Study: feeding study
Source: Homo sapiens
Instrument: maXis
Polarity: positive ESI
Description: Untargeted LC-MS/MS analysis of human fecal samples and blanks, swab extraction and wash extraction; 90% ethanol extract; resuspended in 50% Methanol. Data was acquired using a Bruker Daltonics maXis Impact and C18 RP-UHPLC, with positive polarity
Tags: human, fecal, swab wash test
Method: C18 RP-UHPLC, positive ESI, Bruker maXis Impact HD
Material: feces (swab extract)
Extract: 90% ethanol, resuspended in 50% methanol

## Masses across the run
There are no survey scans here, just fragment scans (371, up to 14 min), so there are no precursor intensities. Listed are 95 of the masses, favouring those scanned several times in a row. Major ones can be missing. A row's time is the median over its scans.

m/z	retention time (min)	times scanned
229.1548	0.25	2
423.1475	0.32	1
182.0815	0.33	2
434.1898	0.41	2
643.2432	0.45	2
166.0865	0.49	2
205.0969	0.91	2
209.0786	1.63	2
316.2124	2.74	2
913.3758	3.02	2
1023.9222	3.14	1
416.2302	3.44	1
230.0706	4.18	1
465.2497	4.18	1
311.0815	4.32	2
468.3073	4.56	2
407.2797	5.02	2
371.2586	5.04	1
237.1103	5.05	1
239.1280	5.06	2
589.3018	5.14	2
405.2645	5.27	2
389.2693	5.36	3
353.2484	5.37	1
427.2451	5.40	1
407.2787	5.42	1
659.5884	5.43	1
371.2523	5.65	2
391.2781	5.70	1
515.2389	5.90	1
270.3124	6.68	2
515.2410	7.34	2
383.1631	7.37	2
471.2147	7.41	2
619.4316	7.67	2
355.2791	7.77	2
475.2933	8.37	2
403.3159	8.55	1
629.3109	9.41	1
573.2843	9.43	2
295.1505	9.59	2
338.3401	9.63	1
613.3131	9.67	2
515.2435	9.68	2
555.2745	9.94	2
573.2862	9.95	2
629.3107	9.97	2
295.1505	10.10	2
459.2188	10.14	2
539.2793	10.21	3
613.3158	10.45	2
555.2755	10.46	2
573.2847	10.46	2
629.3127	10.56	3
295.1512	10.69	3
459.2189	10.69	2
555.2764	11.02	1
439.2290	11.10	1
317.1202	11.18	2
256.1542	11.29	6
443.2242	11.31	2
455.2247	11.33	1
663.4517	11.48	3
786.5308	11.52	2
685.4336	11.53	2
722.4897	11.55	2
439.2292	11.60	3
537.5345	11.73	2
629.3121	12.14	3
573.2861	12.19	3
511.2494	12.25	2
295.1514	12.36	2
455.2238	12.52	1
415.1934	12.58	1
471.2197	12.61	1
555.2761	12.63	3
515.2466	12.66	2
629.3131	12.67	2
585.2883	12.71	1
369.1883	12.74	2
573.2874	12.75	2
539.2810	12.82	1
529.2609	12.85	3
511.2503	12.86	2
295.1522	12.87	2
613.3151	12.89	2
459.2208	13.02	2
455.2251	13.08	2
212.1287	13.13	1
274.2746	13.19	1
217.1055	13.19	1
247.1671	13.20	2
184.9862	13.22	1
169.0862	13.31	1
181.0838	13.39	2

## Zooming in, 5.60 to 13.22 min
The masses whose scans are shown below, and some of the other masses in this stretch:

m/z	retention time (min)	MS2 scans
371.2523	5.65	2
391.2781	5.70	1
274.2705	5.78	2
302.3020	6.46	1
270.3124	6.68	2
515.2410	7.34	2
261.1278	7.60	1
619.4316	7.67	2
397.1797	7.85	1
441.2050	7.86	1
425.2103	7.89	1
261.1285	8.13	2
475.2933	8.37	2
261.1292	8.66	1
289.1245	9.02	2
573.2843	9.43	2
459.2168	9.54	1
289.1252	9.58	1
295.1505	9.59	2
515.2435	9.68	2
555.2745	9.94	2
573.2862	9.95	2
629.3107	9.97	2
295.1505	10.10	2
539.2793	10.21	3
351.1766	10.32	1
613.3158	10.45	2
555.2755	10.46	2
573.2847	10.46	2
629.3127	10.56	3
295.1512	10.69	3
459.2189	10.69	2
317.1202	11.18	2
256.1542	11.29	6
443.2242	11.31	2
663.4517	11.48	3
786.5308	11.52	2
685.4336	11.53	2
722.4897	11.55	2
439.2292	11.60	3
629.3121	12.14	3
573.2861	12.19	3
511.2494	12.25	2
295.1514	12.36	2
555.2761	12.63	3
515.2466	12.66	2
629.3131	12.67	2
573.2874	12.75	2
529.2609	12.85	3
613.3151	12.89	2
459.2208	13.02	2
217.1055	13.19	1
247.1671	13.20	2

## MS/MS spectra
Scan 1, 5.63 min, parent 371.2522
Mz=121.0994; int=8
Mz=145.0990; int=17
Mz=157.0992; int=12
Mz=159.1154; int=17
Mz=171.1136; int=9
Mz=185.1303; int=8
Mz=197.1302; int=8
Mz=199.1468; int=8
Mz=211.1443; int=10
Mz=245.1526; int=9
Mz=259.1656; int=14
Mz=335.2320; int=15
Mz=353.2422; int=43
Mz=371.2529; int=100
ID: Losses from the precursor: H2O to 353.2422, 2 H2O to 335.2320.

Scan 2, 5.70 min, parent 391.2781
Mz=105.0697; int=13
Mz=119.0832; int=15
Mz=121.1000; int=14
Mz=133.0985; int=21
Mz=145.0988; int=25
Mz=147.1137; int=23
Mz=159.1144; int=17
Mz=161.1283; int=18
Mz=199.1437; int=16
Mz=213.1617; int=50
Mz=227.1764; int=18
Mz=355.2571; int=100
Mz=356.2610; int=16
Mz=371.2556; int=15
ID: Candidate ion formulas, none certain: C19H39N2O6+, score 0.11. Losses from the precursor: 2 H2O to 355.2571.

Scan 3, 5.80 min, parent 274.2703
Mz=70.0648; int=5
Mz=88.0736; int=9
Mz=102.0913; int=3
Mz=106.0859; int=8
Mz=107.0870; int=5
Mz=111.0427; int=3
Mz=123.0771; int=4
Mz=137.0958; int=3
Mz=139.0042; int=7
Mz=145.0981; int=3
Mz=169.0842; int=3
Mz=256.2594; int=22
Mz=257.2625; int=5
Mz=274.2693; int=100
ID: Losses from the precursor: H2O to 256.2594. By mass alone: 70.0648 C4H8N+. Possible markers: 70.0648 (proline immonium).

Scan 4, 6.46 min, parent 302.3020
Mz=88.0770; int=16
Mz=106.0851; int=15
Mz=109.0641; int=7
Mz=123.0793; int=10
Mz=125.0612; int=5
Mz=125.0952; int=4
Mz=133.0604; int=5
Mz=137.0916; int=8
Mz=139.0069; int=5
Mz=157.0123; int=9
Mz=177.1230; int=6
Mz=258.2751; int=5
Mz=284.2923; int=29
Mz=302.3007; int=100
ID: Losses from the precursor: H2O to 284.2923. By mass alone: 106.0851 C4H12NO2+, 88.0770 C4H10NO+.

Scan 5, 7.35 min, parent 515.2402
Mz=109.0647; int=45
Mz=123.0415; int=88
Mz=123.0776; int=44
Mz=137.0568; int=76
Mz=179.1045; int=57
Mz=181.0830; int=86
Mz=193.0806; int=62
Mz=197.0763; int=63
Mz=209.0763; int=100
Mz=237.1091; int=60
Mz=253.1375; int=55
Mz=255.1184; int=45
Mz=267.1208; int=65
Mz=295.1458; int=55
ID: Best ion formula, uncertain: C21H35N6O9+. The call may need more than this one scan. (p = 0.68).
Annotated peaks: 109.0647 C7H9O+; 253.1375 C9H21N2O6+

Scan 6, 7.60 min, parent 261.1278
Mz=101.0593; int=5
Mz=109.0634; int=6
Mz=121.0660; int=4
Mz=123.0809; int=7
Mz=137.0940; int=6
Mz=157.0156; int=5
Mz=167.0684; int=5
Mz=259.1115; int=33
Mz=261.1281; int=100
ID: Candidate ion formulas, none certain: C11H21N2O3S+, score 0.10.

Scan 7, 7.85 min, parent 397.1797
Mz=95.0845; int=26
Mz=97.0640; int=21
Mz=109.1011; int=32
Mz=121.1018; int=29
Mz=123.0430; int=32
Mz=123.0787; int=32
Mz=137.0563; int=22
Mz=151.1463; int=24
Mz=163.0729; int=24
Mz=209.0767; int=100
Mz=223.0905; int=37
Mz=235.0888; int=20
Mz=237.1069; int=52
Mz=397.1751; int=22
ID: Best ion formula, uncertain: C18H30NaO8+. The call may need more than this one scan. (p = 0.53).
Annotated peaks: 109.1011 C8H13+; 121.1018 C9H13+; 163.0729 C8H12NaO2+

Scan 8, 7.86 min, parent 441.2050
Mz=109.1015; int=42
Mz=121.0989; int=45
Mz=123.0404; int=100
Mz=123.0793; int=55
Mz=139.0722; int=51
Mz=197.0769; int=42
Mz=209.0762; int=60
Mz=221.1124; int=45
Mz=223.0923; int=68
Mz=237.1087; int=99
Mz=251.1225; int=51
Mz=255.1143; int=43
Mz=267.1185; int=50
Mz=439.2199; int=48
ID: Best ion formula, uncertain: C20H34NaO9+. This scan alone may not settle the call. (p = 0.51).
Annotated peaks: 109.1015 C8H13+; 139.0722 C6H12NaO2+; 267.1185 C12H20NaO5+

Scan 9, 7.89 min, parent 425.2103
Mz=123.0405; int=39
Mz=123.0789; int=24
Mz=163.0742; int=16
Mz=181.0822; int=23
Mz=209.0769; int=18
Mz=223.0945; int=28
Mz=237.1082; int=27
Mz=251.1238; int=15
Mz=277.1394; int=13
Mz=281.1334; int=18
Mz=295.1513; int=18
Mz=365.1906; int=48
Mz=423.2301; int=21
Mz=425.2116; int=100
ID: Losses from the precursor: C2H4O2 to 365.1906.

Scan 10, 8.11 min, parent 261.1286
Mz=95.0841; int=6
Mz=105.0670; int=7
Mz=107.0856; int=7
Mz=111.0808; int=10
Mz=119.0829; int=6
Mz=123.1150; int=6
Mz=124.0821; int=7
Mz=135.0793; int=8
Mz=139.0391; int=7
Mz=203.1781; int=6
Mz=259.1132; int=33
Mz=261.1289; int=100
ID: Best ion formula, uncertain: C19H17O+. This scan alone may not settle the call.

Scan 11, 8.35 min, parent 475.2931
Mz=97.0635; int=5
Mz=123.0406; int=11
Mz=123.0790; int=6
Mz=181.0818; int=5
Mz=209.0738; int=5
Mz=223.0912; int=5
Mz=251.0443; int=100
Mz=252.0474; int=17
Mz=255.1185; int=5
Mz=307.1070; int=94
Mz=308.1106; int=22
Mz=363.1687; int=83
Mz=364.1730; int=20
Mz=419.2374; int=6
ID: Best ion formula, uncertain: C28H44O4P+. This scan alone may not settle the call.

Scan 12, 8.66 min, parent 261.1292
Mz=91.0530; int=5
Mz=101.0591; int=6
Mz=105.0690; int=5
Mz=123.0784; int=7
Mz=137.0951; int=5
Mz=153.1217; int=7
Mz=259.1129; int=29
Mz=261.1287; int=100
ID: Best ion formula, uncertain: C19H17O+. This scan alone may not settle the call.

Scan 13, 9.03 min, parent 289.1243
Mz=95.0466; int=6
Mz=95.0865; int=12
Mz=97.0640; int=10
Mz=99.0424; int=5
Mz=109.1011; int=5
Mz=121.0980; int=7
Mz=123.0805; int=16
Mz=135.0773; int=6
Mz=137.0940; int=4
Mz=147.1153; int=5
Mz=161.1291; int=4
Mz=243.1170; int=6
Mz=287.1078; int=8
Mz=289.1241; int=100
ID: Candidate ion formulas, none certain: C11H22NaO7+, score 0.14. By mass alone: 95.0865 C7H11+.

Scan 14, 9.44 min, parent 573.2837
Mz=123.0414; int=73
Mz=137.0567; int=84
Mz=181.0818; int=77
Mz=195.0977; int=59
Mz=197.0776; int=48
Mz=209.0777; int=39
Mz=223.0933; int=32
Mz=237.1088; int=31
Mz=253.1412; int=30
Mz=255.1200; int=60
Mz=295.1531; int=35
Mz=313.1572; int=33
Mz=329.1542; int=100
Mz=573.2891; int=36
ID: Unknown.

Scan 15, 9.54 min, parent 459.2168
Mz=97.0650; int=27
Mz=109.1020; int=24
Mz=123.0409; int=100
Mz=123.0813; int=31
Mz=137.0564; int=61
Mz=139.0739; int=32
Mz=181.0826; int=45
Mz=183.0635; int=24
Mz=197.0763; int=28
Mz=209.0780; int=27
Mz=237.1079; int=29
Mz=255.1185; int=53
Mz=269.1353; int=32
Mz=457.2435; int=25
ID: Best ion formula, uncertain: C20H36NaO10+. Another ion of the same compound would help confirm this. (p = 0.73).
Annotated peaks: 97.0650 C6H9O+; 109.1020 C8H13+; 139.0739 C6H12NaO2+; 269.1353 C12H22NaO5+

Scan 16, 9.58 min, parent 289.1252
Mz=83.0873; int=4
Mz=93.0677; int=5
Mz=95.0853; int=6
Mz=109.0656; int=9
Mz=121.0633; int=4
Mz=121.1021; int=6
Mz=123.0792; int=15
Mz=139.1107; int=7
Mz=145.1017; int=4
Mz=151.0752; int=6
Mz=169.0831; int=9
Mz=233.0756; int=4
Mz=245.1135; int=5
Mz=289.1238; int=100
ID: Candidate ion formulas, none certain: C11H22NaO7+, score 0.15. By mass alone: 145.1017 C11H13+, 121.1021 C9H13+, 83.0873 C6H11+.

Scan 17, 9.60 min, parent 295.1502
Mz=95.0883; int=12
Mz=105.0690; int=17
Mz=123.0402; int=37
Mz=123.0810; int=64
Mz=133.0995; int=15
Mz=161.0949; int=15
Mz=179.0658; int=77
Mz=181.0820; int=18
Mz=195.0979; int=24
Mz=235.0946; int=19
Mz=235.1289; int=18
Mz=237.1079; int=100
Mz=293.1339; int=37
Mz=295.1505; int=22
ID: Best ion formula, uncertain: C14H24NaO5+. Possibly formed in the source. (p = 0.57).
Annotated peaks: 235.0946 C11H16NaO4+

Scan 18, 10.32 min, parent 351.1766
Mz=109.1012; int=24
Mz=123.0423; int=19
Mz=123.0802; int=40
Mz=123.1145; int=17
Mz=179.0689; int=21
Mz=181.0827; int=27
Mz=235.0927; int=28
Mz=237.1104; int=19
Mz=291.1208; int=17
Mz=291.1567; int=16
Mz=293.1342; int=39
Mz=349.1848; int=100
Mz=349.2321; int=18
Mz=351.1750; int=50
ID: C17H28NaO6+; most likely C17H28O6 as [M+Na]+. No structure assigned. This scan alone may not settle the call. (p = 0.72).
Annotated peaks: 109.1012 C8H13+; 235.0927 C11H16NaO4+; 291.1208 C14H20NaO5+; 291.1567 C15H24NaO4+; 293.1342 C14H22NaO5+; 351.1750 precursor

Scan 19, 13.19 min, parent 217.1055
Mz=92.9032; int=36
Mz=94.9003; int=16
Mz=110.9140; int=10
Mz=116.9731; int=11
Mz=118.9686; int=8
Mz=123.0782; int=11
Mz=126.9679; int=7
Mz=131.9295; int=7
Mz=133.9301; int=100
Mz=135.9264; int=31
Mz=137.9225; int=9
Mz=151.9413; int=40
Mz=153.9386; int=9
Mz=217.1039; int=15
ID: Reads as inorganic or metal-containing ion. (p = 0.80)

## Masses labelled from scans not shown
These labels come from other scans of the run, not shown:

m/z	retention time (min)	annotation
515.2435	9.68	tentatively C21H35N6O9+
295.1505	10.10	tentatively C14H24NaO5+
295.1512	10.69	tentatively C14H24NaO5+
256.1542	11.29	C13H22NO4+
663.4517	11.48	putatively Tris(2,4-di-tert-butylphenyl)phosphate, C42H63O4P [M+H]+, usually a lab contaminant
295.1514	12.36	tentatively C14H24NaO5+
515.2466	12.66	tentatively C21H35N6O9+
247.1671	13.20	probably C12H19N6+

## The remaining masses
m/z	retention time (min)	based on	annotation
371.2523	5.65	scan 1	no label
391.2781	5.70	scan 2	no label
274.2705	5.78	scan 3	no label
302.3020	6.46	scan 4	no label
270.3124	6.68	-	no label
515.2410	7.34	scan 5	tentatively C21H35N6O9+
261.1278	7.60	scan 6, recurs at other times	no label (perhaps background, or a peak's tail)
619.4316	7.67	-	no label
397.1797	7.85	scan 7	tentatively C18H30NaO8+
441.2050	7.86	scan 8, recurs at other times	tentatively C20H34NaO9+ (perhaps background, or a peak's tail)
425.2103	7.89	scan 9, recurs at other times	no label (perhaps background, or a peak's tail)
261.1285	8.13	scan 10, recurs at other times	tentatively C19H17O+ (perhaps background, or a peak's tail)
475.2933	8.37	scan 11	tentatively C28H44O4P+
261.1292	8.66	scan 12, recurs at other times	tentatively C19H17O+ (perhaps background, or a peak's tail)
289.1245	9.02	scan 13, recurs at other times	no label (perhaps background, or a peak's tail)
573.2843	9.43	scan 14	no label
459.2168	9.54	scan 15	tentatively C20H36NaO10+
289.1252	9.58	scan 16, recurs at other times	no label (perhaps background, or a peak's tail)
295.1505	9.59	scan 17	tentatively C14H24NaO5+
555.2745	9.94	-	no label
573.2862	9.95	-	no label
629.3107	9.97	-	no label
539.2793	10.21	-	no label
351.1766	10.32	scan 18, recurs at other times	probably C17H28O6 [M+Na]+ (perhaps background, or a peak's tail)
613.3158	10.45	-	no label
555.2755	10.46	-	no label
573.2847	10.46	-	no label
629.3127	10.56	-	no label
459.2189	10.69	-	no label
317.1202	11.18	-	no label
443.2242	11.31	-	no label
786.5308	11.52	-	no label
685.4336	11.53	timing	probably [M+Na]+ of the molecule that gives 663.4517 (putatively Tris(2,4-di-tert-butylphenyl)phosphate), usually a lab contaminant
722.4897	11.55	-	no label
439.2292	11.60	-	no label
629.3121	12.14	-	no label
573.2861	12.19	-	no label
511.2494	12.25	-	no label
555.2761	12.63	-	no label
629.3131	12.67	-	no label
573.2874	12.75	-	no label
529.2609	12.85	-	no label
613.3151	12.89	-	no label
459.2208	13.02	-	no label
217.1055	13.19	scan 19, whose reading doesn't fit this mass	no label

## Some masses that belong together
- At 11.48 min, 2 masses probably come from one molecule, putatively Tris(2,4-di-tert-butylphenyl)phosphate (C42H63O4P), usually a lab contaminant: 663.4517 [M+H]+ and 685.4336 [M+Na]+.